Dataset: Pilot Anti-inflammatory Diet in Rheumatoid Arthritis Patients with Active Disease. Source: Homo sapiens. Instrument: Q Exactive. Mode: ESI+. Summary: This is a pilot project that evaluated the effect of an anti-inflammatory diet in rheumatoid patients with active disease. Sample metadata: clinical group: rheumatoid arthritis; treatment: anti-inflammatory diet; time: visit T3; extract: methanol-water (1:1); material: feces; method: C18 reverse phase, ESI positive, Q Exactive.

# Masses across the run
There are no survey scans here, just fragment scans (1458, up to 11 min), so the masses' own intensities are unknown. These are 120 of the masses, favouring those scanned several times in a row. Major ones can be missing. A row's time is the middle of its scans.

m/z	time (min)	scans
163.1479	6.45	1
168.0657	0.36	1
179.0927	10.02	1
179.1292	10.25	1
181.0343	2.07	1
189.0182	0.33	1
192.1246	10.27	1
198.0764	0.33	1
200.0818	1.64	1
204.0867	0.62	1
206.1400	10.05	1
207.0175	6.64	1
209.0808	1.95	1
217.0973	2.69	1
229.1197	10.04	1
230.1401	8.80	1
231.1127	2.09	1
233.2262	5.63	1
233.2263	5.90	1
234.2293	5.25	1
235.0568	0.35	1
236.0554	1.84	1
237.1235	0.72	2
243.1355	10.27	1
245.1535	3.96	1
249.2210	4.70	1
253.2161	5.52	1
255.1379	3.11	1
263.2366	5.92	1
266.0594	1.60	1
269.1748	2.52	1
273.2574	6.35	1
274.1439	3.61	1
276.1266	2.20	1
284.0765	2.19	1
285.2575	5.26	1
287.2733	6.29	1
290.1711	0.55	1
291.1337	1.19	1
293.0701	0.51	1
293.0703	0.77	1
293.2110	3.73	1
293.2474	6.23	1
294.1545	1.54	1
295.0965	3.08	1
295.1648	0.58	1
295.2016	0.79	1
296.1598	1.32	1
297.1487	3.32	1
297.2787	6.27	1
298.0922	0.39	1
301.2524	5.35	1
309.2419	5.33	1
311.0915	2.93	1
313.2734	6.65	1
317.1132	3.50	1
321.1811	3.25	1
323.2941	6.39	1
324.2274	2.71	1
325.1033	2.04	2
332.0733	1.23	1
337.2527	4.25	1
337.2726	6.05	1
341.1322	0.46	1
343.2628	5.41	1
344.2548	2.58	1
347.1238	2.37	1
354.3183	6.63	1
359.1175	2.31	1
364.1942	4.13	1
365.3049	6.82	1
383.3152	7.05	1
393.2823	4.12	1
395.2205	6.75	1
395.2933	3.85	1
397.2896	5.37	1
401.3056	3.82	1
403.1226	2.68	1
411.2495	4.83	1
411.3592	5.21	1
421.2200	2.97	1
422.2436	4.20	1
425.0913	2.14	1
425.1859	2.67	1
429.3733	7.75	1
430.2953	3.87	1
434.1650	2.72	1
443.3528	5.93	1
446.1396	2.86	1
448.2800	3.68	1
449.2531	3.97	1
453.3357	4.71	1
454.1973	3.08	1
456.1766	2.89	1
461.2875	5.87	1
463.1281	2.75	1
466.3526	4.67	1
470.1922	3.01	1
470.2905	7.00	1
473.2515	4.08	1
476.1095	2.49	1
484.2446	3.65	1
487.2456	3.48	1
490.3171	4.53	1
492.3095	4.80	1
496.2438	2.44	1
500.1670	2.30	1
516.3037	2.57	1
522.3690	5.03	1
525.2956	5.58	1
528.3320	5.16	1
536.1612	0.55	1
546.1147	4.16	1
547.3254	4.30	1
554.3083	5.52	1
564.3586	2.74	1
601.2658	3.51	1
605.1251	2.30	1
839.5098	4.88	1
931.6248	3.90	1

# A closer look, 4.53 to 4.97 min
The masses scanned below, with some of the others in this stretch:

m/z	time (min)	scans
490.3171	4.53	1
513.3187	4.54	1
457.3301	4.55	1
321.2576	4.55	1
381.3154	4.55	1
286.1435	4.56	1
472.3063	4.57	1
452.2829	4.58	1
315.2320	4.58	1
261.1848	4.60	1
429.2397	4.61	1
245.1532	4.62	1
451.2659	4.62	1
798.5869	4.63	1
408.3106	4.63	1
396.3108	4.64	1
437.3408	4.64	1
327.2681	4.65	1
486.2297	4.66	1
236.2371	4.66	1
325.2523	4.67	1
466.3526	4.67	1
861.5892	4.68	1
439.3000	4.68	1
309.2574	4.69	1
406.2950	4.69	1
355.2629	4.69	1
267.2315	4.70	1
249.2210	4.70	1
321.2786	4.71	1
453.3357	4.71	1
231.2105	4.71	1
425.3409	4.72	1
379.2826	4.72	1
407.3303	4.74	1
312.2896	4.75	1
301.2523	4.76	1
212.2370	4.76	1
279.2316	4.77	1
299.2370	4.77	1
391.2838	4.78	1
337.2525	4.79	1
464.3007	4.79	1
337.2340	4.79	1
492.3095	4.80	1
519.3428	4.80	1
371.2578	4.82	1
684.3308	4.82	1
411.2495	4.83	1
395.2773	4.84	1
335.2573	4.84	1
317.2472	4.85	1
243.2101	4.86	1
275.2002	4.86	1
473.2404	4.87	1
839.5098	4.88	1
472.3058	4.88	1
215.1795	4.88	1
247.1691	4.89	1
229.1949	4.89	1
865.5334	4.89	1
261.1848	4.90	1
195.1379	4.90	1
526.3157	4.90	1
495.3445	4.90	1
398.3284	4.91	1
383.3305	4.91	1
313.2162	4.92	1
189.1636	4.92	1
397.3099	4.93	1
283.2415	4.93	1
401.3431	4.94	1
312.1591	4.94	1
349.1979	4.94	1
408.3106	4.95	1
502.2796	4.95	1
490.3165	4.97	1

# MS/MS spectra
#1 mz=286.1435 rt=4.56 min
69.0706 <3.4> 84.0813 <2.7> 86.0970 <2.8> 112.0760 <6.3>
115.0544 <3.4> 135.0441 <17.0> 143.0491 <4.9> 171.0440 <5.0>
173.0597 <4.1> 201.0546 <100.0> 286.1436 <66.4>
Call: Level 2: Piperine | C17H19NO3 | [M+H]+ | O=C(C=CC=Cc1ccc2c(c1)OCO2)N1CCCCC1. Belongs to Alkaloids and derivatives.
Peak assignments: 69.0706 = C5H9+; 84.0813 = C5H10N+ tetrahydropyridinium (piperidine type); 86.0970 = C5H12N+ from *N1CCCCC1; 112.0760 = C6H10NO+ from *C(=O)N1CCCCC1; 115.0544 = C9H7+; 135.0441 = C8H7O2+; 143.0491 = C10H7O+; 171.0440 = C11H7O2+; 173.0597 = C11H9O2+ from *C=CC=Cc1ccc2c(c1)OCO2; 201.0546 = C12H9O3+ from *C(=O)C=CC=Cc1ccc2c(c1)OCO2; 286.1436 = precursor

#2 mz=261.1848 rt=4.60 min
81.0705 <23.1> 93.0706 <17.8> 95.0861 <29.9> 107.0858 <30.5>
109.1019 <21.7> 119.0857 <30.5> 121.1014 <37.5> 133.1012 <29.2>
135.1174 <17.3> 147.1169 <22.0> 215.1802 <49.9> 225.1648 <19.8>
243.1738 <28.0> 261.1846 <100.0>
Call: The ion is C17H25O2+.
Peak assignments: 81.0705 = C6H9+; 93.0706 = C7H9+; 95.0861 = C7H11+; 107.0858 = C8H11+; 109.1019 = C8H13+; 119.0857 = C9H11+; 121.1014 = C9H13+; 133.1012 = C10H13+; 135.1174 = C10H15+; 147.1169 = C11H15+; 215.1802 = C16H23+; 225.1648 = C17H21+; 243.1738 = C17H23O+; 261.1846 = precursor

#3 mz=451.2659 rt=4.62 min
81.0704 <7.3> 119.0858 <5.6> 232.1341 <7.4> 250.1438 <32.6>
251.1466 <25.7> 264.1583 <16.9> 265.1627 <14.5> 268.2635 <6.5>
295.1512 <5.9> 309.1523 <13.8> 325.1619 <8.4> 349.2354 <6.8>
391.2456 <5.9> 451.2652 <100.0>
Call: Tentative composition C23H40NaO7+. Another ion of the same compound would help confirm this.

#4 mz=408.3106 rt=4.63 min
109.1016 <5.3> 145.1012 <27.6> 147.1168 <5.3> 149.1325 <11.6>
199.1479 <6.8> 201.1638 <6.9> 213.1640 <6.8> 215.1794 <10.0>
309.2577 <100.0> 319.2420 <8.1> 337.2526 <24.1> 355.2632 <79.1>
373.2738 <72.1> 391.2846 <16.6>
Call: C24H38O4, [M+NH4]+: 12-Ketolithocholic acid or an isomer (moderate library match). CC(CCC(=O)O)C1CCC2C3CCC4CC(O)CCC4(C)C3CC(=O)C12C. Class: Lipids and lipid-like molecules > Steroids and steroid derivatives.
Peak assignments: 109.1016 = C8H13+; 145.1012 = C11H13+; 147.1168 = C11H15+; 149.1325 = C11H17+; 199.1479 = C15H19+; 201.1638 = C15H21+; 213.1640 = C16H21+; 215.1794 = C16H23+; 309.2577 = C23H33+; 337.2526 = C24H33O+; 355.2632 = C24H35O2+; 373.2738 = C24H37O3+; 391.2846 = C24H39O4+

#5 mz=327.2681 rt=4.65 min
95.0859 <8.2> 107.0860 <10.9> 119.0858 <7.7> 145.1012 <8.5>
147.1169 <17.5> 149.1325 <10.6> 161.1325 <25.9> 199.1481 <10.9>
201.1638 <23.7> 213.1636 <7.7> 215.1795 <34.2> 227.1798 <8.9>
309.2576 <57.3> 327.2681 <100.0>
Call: The ion is C23H35O+. Class: Steroids and steroid derivatives.
Peak assignments: 95.0859 = C7H11+; 107.0860 = C8H11+; 119.0858 = C9H11+; 145.1012 = C11H13+; 147.1169 = C11H15+; 149.1325 = C11H17+; 161.1325 = C12H17+; 199.1481 = C15H19+; 201.1638 = C15H21+; 213.1636 = C16H21+; 215.1795 = C16H23+; 227.1798 = C17H23+; 309.2576 = C23H33+; 327.2681 = precursor

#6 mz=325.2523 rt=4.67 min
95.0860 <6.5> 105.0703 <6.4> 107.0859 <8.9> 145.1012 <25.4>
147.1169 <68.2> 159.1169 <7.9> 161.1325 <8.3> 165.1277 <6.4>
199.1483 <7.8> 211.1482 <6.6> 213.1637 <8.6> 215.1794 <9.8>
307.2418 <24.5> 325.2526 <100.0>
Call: The ion is C23H33O+.
Peak assignments: 95.0860 = C7H11+; 105.0703 = C8H9+; 107.0859 = C8H11+; 145.1012 = C11H13+; 147.1169 = C11H15+; 159.1169 = C12H15+; 161.1325 = C12H17+; 165.1277 = C11H17O+; 199.1483 = C15H19+; 211.1482 = C16H19+; 213.1637 = C16H21+; 215.1794 = C16H23+; 307.2418 = C23H31+; 325.2526 = precursor

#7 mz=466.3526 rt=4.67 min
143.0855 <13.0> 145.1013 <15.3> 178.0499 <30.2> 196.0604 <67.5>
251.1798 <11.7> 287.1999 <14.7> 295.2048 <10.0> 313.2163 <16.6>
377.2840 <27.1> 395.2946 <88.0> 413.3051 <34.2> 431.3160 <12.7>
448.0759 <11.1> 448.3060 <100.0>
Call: The ion is C27H48NO5+. Class: Steroids and steroid derivatives.
Peak assignments: 143.0855 = C11H11+; 145.1013 = C11H13+; 178.0499 = C9H8NO3+; 196.0604 = C9H10NO4+; 251.1798 = C19H23+; 377.2840 = C27H37O+; 395.2946 = C27H39O2+; 413.3051 = C27H41O3+; 431.3160 = C27H43O4+

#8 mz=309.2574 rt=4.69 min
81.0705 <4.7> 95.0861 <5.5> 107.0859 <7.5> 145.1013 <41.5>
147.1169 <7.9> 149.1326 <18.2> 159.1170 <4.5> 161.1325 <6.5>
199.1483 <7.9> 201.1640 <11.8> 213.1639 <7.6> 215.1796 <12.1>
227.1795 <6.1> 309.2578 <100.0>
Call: The ion is C23H33+. May be an in-source fragment.
Peak assignments: 81.0705 = C6H9+; 95.0861 = C7H11+; 107.0859 = C8H11+; 145.1013 = C11H13+; 147.1169 = C11H15+; 149.1326 = C11H17+; 159.1170 = C12H15+; 161.1325 = C12H17+; 199.1483 = C15H19+; 201.1640 = C15H21+; 213.1639 = C16H21+; 215.1796 = C16H23+; 227.1795 = C17H23+; 309.2578 = precursor

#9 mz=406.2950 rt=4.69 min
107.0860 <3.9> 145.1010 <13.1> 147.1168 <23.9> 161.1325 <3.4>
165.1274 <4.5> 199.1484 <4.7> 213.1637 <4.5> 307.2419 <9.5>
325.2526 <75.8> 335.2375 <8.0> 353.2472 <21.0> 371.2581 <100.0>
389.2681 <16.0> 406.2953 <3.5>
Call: The ion is C24H40NO4+. Class: Steroids and steroid derivatives.
Peak assignments: 145.1010 = C11H13+; 147.1168 = C11H15+; 165.1274 = C11H17O+; 199.1484 = C15H19+; 213.1637 = C16H21+; 307.2419 = C23H31+; 325.2526 = C23H33O+; 335.2375 = C24H31O+; 353.2472 = C24H33O2+; 371.2581 = C24H35O3+; 389.2681 = C24H37O4+; 406.2953 = precursor

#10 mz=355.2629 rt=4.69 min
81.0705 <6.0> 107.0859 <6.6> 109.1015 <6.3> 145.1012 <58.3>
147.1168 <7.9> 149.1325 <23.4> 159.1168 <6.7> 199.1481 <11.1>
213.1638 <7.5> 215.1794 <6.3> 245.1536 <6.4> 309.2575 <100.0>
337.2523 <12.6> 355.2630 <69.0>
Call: Appears at about the same time as scan 4, and together they fit one molecule, C24H38O4, as [M+NH4]+ there and [M+H-2H2O]+ here. The ion is then C24H35O2+.
Peak assignments: 81.0705 = C6H9+; 107.0859 = C8H11+; 109.1015 = C8H13+; 145.1012 = C11H13+; 147.1168 = C11H15+; 149.1325 = C11H17+; 159.1168 = C12H15+; 199.1481 = C15H19+; 213.1638 = C16H21+; 215.1794 = C16H23+; 245.1536 = C16H21O2+; 309.2575 = C23H33+; 337.2523 = C24H33O+; 355.2630 = precursor

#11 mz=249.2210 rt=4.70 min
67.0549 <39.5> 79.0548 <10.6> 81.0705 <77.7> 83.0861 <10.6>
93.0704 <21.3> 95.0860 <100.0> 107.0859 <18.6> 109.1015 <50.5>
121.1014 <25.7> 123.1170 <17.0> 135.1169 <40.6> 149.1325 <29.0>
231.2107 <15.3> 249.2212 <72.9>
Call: The ion is C17H29O+.
Peak assignments: 67.0549 = C5H7+; 79.0548 = C6H7+; 81.0705 = C6H9+; 83.0861 = C6H11+; 93.0704 = C7H9+; 95.0860 = C7H11+; 107.0859 = C8H11+; 109.1015 = C8H13+; 121.1014 = C9H13+; 123.1170 = C9H15+; 135.1169 = C10H15+; 149.1325 = C11H17+; 231.2107 = C17H27+; 249.2212 = precursor

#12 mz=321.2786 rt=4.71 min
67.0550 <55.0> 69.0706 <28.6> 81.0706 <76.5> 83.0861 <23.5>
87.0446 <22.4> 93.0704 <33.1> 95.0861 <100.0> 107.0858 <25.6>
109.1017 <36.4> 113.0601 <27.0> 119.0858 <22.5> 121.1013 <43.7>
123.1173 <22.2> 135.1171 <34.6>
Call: The ion is C21H37O2+.
Peak assignments: 67.0550 = C5H7+; 69.0706 = C5H9+; 81.0706 = C6H9+; 83.0861 = C6H11+; 87.0446 = C4H7O2+; 93.0704 = C7H9+; 95.0861 = C7H11+; 107.0858 = C8H11+; 109.1017 = C8H13+; 113.0601 = C6H9O2+; 119.0858 = C9H11+; 121.1013 = C9H13+; 123.1173 = C9H15+; 135.1171 = C10H15+

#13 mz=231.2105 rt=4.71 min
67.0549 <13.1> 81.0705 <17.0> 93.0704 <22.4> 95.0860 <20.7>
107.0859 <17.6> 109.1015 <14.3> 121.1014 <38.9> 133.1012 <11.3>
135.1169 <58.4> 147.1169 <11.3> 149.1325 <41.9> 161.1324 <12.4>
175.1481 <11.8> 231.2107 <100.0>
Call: The ion is C17H27+.
Peak assignments: 67.0549 = C5H7+; 81.0705 = C6H9+; 93.0704 = C7H9+; 95.0860 = C7H11+; 107.0859 = C8H11+; 109.1015 = C8H13+; 121.1014 = C9H13+; 133.1012 = C10H13+; 135.1169 = C10H15+; 147.1169 = C11H15+; 149.1325 = C11H17+; 161.1324 = C12H17+; 175.1481 = C13H19+; 231.2107 = precursor

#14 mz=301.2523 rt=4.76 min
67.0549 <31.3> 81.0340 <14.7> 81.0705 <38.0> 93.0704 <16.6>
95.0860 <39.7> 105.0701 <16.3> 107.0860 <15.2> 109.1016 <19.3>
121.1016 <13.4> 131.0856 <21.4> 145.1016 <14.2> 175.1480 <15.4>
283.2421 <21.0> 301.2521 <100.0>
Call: The ion is C21H33O+.
Peak assignments: 67.0549 = C5H7+; 81.0340 = C5H5O+; 81.0705 = C6H9+; 93.0704 = C7H9+; 95.0860 = C7H11+; 105.0701 = C8H9+; 107.0860 = C8H11+; 109.1016 = C8H13+; 121.1016 = C9H13+; 131.0856 = C10H11+; 145.1016 = C11H13+; 175.1480 = C13H19+; 283.2421 = C21H31+; 301.2521 = precursor

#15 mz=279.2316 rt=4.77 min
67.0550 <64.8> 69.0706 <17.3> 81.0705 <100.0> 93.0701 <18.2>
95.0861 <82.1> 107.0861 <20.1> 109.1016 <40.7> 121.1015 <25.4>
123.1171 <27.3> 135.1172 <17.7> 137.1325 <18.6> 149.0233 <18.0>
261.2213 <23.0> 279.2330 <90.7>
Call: The ion is C18H31O2+. Class: Fatty Acyls.
Peak assignments: 67.0550 = C5H7+; 69.0706 = C5H9+; 81.0705 = C6H9+; 93.0701 = C7H9+; 95.0861 = C7H11+; 107.0861 = C8H11+; 109.1016 = C8H13+; 121.1015 = C9H13+; 123.1171 = C9H15+; 135.1172 = C10H15+; 137.1325 = C10H17+; 261.2213 = C18H29O+; 279.2330 = precursor

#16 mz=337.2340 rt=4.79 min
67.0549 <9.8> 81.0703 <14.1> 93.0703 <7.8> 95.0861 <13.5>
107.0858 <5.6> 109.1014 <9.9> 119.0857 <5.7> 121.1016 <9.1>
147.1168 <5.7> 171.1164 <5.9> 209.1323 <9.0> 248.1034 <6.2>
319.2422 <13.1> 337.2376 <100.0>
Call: By mass alone: 121.1016 C9H13+, 119.0857 C9H11+, 109.1014 C8H13+, 107.0858 C8H11+, 95.0861 C7H11+, 93.0703 C7H9+, 81.0703 C6H9+, 67.0549 C5H7+.

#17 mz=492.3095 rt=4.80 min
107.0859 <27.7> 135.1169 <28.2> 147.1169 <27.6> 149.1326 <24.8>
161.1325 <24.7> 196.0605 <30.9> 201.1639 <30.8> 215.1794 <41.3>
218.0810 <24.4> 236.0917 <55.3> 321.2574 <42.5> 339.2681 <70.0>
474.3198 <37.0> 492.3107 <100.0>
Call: C31H42NO4+; most likely C31H45NO6 as [M+H-2H2O]+. No structure assigned. Class: Steroids and steroid derivatives.
Peak assignments: 107.0859 = C8H11+; 135.1169 = C10H15+; 147.1169 = C11H15+; 149.1326 = C11H17+; 161.1325 = C12H17+; 196.0605 = C9H10NO4+; 201.1639 = C15H21+; 215.1794 = C16H23+; 218.0810 = C12H12NO3+; 236.0917 = C12H14NO4+; 321.2574 = C24H33+; 339.2681 = C24H35O+; 492.3107 = precursor
Chance of each structure for C31H45NO6 [M+H-2H2O]+: CC(CCC(=O)Nc1ccc(O)c(C(=O)O)c1)C1CCC2C3CCC4CC(O)CCC4(C)C3CC(O)C12C (in silico), p=0.12; CC(CCC(=O)Nc1ccc(O)c(C(=O)O)c1)C1CCC2C3C(O)CC4CC(O)CCC4(C)C3CCC12C, p=0.05; other, p=0.83

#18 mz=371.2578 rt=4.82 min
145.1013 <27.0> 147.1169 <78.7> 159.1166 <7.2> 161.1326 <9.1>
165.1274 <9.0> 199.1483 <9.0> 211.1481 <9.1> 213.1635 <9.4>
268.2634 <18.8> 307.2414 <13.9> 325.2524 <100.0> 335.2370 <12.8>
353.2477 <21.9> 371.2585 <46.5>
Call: The ion is C24H35O3+. Class: Steroids and steroid derivatives.
Peak assignments: 145.1013 = C11H13+; 147.1169 = C11H15+; 159.1166 = C12H15+; 161.1326 = C12H17+; 165.1274 = C11H17O+; 199.1483 = C15H19+; 211.1481 = C16H19+; 213.1635 = C16H21+; 307.2414 = C23H31+; 325.2524 = C23H33O+; 335.2370 = C24H31O+; 353.2477 = C24H33O2+; 371.2585 = precursor

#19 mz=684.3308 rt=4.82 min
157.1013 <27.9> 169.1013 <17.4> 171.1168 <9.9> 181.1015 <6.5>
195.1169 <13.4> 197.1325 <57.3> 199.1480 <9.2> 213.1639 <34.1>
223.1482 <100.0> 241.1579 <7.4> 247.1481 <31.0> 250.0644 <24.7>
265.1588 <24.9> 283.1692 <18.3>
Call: By mass alone: 171.1168 C13H15+, 169.1013 C13H13+, 157.1013 C12H13+. Ranked ion formulas (unconfirmed): C36H50N3O8S+ 0.09.

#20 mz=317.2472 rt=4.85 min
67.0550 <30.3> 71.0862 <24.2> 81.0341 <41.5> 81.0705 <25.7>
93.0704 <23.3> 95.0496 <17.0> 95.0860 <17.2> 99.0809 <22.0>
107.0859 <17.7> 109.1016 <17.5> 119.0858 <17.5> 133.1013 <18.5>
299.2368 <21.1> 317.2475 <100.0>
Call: The ion is C21H33O2+.
Peak assignments: 67.0550 = C5H7+; 71.0862 = C5H11+; 81.0341 = C5H5O+; 81.0705 = C6H9+; 93.0704 = C7H9+; 95.0496 = C6H7O+; 95.0860 = C7H11+; 99.0809 = C6H11O+; 107.0859 = C8H11+; 109.1016 = C8H13+; 119.0858 = C9H11+; 133.1013 = C10H13+; 299.2368 = C21H31O+; 317.2475 = precursor

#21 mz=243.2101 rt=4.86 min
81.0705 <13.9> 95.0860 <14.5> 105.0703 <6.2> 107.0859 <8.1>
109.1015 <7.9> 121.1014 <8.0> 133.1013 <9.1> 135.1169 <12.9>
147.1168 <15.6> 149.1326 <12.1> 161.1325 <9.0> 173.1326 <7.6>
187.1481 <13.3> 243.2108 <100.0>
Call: The ion is C18H27+.
Peak assignments: 81.0705 = C6H9+; 95.0860 = C7H11+; 105.0703 = C8H9+; 107.0859 = C8H11+; 109.1015 = C8H13+; 121.1014 = C9H13+; 133.1013 = C10H13+; 135.1169 = C10H15+; 147.1168 = C11H15+; 149.1326 = C11H17+; 161.1325 = C12H17+; 173.1326 = C13H17+; 187.1481 = C14H19+; 243.2108 = precursor

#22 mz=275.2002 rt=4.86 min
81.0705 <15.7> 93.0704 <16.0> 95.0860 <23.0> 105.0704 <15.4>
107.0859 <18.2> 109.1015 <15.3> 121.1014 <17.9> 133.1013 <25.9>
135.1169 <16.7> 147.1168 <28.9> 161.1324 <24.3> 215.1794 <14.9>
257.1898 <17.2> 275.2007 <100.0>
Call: The ion is C18H27O2+. Class: Fatty Acyls.
Peak assignments: 81.0705 = C6H9+; 93.0704 = C7H9+; 95.0860 = C7H11+; 105.0704 = C8H9+; 107.0859 = C8H11+; 109.1015 = C8H13+; 121.1014 = C9H13+; 133.1013 = C10H13+; 135.1169 = C10H15+; 147.1168 = C11H15+; 161.1324 = C12H17+; 215.1794 = C16H23+; 257.1898 = C18H25O+; 275.2007 = precursor

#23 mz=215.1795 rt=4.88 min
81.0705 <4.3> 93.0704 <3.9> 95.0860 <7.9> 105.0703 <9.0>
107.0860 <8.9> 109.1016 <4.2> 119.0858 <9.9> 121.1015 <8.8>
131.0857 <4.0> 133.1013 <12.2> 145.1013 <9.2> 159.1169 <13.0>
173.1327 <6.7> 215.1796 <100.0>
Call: The ion is C16H23+. May be an in-source fragment.
Peak assignments: 81.0705 = C6H9+; 93.0704 = C7H9+; 95.0860 = C7H11+; 105.0703 = C8H9+; 107.0860 = C8H11+; 109.1016 = C8H13+; 119.0858 = C9H11+; 121.1015 = C9H13+; 131.0857 = C10H11+; 133.1013 = C10H13+; 145.1013 = C11H13+; 159.1169 = C12H15+; 173.1327 = C13H17+; 215.1796 = precursor

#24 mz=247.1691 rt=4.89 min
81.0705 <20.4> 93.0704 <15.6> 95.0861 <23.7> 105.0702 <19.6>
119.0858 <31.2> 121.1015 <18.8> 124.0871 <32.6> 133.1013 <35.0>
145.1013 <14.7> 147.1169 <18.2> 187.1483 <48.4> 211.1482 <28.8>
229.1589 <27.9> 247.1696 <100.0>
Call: The ion is C16H23O2+.
Peak assignments: 81.0705 = C6H9+; 93.0704 = C7H9+; 95.0861 = C7H11+; 105.0702 = C8H9+; 119.0858 = C9H11+; 121.1015 = C9H13+; 133.1013 = C10H13+; 145.1013 = C11H13+; 147.1169 = C11H15+; 187.1483 = C14H19+; 211.1482 = C16H19+; 229.1589 = C16H21O+; 247.1696 = precursor

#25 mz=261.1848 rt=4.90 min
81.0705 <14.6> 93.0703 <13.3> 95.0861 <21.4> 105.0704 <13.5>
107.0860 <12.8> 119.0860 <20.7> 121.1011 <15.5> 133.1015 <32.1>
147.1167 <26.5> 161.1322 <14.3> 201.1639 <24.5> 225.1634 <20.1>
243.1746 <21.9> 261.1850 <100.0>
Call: The ion is C17H25O2+.
Peak assignments: 81.0705 = C6H9+; 93.0703 = C7H9+; 95.0861 = C7H11+; 105.0704 = C8H9+; 107.0860 = C8H11+; 119.0860 = C9H11+; 121.1011 = C9H13+; 133.1015 = C10H13+; 147.1167 = C11H15+; 161.1322 = C12H17+; 201.1639 = C15H21+; 225.1634 = C17H21+; 243.1746 = C17H23O+; 261.1850 = precursor

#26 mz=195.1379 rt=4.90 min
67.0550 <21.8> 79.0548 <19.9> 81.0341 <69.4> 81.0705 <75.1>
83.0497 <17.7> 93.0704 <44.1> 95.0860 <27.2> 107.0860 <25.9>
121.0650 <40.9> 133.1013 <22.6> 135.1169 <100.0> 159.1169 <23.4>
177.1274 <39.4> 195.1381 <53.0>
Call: The ion is C12H19O2+.
Peak assignments: 67.0550 = C5H7+; 79.0548 = C6H7+; 81.0341 = C5H5O+; 81.0705 = C6H9+; 83.0497 = C5H7O+; 93.0704 = C7H9+; 95.0860 = C7H11+; 107.0860 = C8H11+; 121.0650 = C8H9O+; 133.1013 = C10H13+; 135.1169 = C10H15+; 159.1169 = C12H15+; 177.1274 = C12H17O+; 195.1381 = precursor

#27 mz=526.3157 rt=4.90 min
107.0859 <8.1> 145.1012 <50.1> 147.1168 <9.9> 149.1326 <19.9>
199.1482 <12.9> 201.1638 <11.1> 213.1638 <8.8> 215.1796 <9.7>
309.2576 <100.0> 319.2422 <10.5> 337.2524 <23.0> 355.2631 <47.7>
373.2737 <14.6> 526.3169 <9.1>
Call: Level 4: C31H44NO6+.
Peak assignments: 107.0859 = C8H11+; 145.1012 = C11H13+; 147.1168 = C11H15+; 149.1326 = C11H17+; 199.1482 = C15H19+; 201.1638 = C15H21+; 213.1638 = C16H21+; 215.1796 = C16H23+; 309.2576 = C23H33+; 319.2422 = C24H31+; 337.2524 = C24H33O+; 355.2631 = C24H35O2+; 373.2737 = C24H37O3+; 526.3169 = precursor

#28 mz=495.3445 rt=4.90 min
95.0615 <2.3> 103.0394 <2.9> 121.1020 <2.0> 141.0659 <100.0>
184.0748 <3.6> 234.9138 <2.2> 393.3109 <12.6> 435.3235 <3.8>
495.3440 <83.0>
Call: Tentative composition C30H48NaO4+. Another ion of the same compound would help confirm this. Much of the strong signal is not assigned to this ion.

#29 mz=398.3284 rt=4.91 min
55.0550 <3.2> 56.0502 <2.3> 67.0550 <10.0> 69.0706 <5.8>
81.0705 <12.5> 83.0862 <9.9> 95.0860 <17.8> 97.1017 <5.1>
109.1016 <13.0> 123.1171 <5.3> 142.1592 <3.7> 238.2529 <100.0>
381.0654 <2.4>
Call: The ion is C23H44NO4+.
Peak assignments: 67.0550 = C5H7+; 69.0706 = C5H9+; 81.0705 = C6H9+; 83.0862 = C6H11+; 95.0860 = C7H11+; 97.1017 = C7H13+; 109.1016 = C8H13+; 123.1171 = C9H15+; 238.2529 = C16H32N+

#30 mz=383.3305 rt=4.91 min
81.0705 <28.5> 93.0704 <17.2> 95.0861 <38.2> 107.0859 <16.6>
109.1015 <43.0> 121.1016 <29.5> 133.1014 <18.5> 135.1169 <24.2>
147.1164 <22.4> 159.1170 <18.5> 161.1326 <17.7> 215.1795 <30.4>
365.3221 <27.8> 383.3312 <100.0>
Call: The ion is C27H43O+. Class: Steroids and steroid derivatives.
Peak assignments: 81.0705 = C6H9+; 93.0704 = C7H9+; 95.0861 = C7H11+; 107.0859 = C8H11+; 109.1015 = C8H13+; 121.1016 = C9H13+; 133.1014 = C10H13+; 135.1169 = C10H15+; 147.1164 = C11H15+; 159.1170 = C12H15+; 161.1326 = C12H17+; 215.1795 = C16H23+; 365.3221 = C27H41+; 383.3312 = precursor

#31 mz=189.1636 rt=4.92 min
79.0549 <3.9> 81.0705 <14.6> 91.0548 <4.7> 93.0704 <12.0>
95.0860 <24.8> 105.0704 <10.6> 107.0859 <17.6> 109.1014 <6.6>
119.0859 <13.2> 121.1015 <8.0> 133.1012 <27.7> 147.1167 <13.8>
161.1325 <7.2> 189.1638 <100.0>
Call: The ion is C14H21+.
Peak assignments: 79.0549 = C6H7+; 81.0705 = C6H9+; 91.0548 = C7H7+; 93.0704 = C7H9+; 95.0860 = C7H11+; 105.0704 = C8H9+; 107.0859 = C8H11+; 109.1014 = C8H13+; 119.0859 = C9H11+; 121.1015 = C9H13+; 133.1012 = C10H13+; 147.1167 = C11H15+; 161.1325 = C12H17+; 189.1638 = precursor

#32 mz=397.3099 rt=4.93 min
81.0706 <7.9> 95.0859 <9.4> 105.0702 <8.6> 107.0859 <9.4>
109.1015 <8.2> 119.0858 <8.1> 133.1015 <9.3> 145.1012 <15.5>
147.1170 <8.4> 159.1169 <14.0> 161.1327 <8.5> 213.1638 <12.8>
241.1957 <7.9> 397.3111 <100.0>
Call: The ion is C27H41O2+. Class: Steroids and steroid derivatives.
Peak assignments: 81.0706 = C6H9+; 95.0859 = C7H11+; 105.0702 = C8H9+; 107.0859 = C8H11+; 109.1015 = C8H13+; 119.0858 = C9H11+; 133.1015 = C10H13+; 145.1012 = C11H13+; 147.1170 = C11H15+; 159.1169 = C12H15+; 161.1327 = C12H17+; 213.1638 = C16H21+; 241.1957 = C18H25+; 397.3111 = precursor

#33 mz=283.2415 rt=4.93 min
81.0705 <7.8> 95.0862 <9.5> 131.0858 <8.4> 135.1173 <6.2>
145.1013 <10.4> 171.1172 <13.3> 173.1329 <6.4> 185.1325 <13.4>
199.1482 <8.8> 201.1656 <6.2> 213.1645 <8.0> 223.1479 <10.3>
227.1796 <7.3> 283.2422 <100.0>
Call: The ion is C21H31+.
Peak assignments: 81.0705 = C6H9+; 95.0862 = C7H11+; 131.0858 = C10H11+; 135.1173 = C10H15+; 145.1013 = C11H13+; 171.1172 = C13H15+; 173.1329 = C13H17+; 185.1325 = C14H17+; 199.1482 = C15H19+; 213.1645 = C16H21+; 227.1796 = C17H23+; 283.2422 = precursor

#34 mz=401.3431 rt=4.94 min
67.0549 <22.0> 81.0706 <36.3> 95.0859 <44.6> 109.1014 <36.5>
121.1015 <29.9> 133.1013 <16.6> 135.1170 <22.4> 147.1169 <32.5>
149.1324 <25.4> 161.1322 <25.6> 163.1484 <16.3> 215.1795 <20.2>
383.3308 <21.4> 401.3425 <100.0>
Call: Tentative composition C27H45O2+. A better scan would help confirm this.
Peak assignments: 67.0549 = C5H7+; 81.0706 = C6H9+; 95.0859 = C7H11+; 109.1014 = C8H13+; 121.1015 = C9H13+; 133.1013 = C10H13+; 135.1170 = C10H15+; 147.1169 = C11H15+; 149.1324 = C11H17+; 161.1322 = C12H17+; 163.1484 = C12H19+; 215.1795 = C16H23+; 383.3308 = C27H43O+; 401.3425 = precursor

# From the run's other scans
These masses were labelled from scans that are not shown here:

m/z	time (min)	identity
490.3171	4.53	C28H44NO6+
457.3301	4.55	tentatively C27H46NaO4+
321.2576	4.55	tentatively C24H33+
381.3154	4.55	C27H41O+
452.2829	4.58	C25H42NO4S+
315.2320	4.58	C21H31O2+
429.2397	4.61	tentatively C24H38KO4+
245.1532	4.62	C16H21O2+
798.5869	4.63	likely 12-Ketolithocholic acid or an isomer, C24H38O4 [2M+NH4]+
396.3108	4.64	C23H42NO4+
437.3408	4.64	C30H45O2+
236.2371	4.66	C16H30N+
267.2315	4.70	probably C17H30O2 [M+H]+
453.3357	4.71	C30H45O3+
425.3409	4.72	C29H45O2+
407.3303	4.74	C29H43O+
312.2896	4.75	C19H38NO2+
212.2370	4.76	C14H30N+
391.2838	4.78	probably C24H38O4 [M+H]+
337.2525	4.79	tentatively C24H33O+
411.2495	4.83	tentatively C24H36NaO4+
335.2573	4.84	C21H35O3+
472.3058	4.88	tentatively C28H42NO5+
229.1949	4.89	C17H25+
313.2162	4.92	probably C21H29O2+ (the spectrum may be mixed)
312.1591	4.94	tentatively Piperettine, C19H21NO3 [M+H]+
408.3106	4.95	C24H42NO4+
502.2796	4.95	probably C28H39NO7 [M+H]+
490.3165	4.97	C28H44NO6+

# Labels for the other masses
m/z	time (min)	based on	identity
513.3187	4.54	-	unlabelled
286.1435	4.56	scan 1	putatively Piperine, C17H19NO3 [M+H]+
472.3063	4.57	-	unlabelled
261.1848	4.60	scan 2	C17H25O2+
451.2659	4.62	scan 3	tentatively C23H40NaO7+
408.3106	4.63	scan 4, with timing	probably [M+NH4]+ of the molecule that gives 798.5869 (likely 12-Ketolithocholic acid or an isomer)
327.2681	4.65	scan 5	C23H35O+
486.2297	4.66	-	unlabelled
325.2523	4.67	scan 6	C23H33O+
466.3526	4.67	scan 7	C27H48NO5+
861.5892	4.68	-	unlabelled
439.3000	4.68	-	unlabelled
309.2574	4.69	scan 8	probably C23H33+
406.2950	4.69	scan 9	C24H40NO4+
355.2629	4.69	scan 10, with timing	probably [M+H-2H2O]+ of the molecule that gives 798.5869 (likely 12-Ketolithocholic acid or an isomer)
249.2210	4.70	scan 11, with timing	probably [M+H-H2O]+ of the molecule that gives 267.2315 (C17H30O2)
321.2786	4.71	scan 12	C21H37O2+
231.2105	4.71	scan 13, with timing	probably [M+H-2H2O]+ of the molecule that gives 267.2315 (C17H30O2)
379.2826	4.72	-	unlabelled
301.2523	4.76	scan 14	C21H33O+
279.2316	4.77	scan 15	C18H31O2+
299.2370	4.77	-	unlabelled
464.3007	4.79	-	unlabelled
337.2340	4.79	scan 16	unlabelled
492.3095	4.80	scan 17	probably C31H45NO6 [M+H-2H2O]+
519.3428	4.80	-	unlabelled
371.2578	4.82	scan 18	C24H35O3+
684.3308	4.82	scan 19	unlabelled
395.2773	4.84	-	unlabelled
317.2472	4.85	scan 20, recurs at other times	C21H33O2+ (perhaps background, or a peak's tail)
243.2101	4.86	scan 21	C18H27+
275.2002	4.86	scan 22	C18H27O2+
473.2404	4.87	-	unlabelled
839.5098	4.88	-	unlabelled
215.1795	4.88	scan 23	C16H23+
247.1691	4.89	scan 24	C16H23O2+
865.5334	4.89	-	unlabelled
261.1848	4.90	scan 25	C17H25O2+
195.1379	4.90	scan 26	C12H19O2+
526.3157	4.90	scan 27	C31H44NO6+
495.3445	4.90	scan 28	tentatively C30H48NaO4+ (the spectrum may be mixed)
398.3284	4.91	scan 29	C23H44NO4+
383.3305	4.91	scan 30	C27H43O+
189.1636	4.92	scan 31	C14H21+
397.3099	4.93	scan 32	C27H41O2+
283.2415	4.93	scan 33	C21H31+
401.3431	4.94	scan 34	tentatively C27H45O2+
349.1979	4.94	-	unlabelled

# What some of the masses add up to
- At 4.63 min, 3 masses probably come from one molecule, likely 12-Ketolithocholic acid or an isomer (C24H38O4): 798.5869 [2M+NH4]+, 408.3106 [M+NH4]+ and 355.2629 [M+H-2H2O]+.
- At 4.70 min, 3 masses probably come from one molecule, C17H30O2: 267.2315 [M+H]+, 249.2210 [M+H-H2O]+ and 231.2105 [M+H-2H2O]+.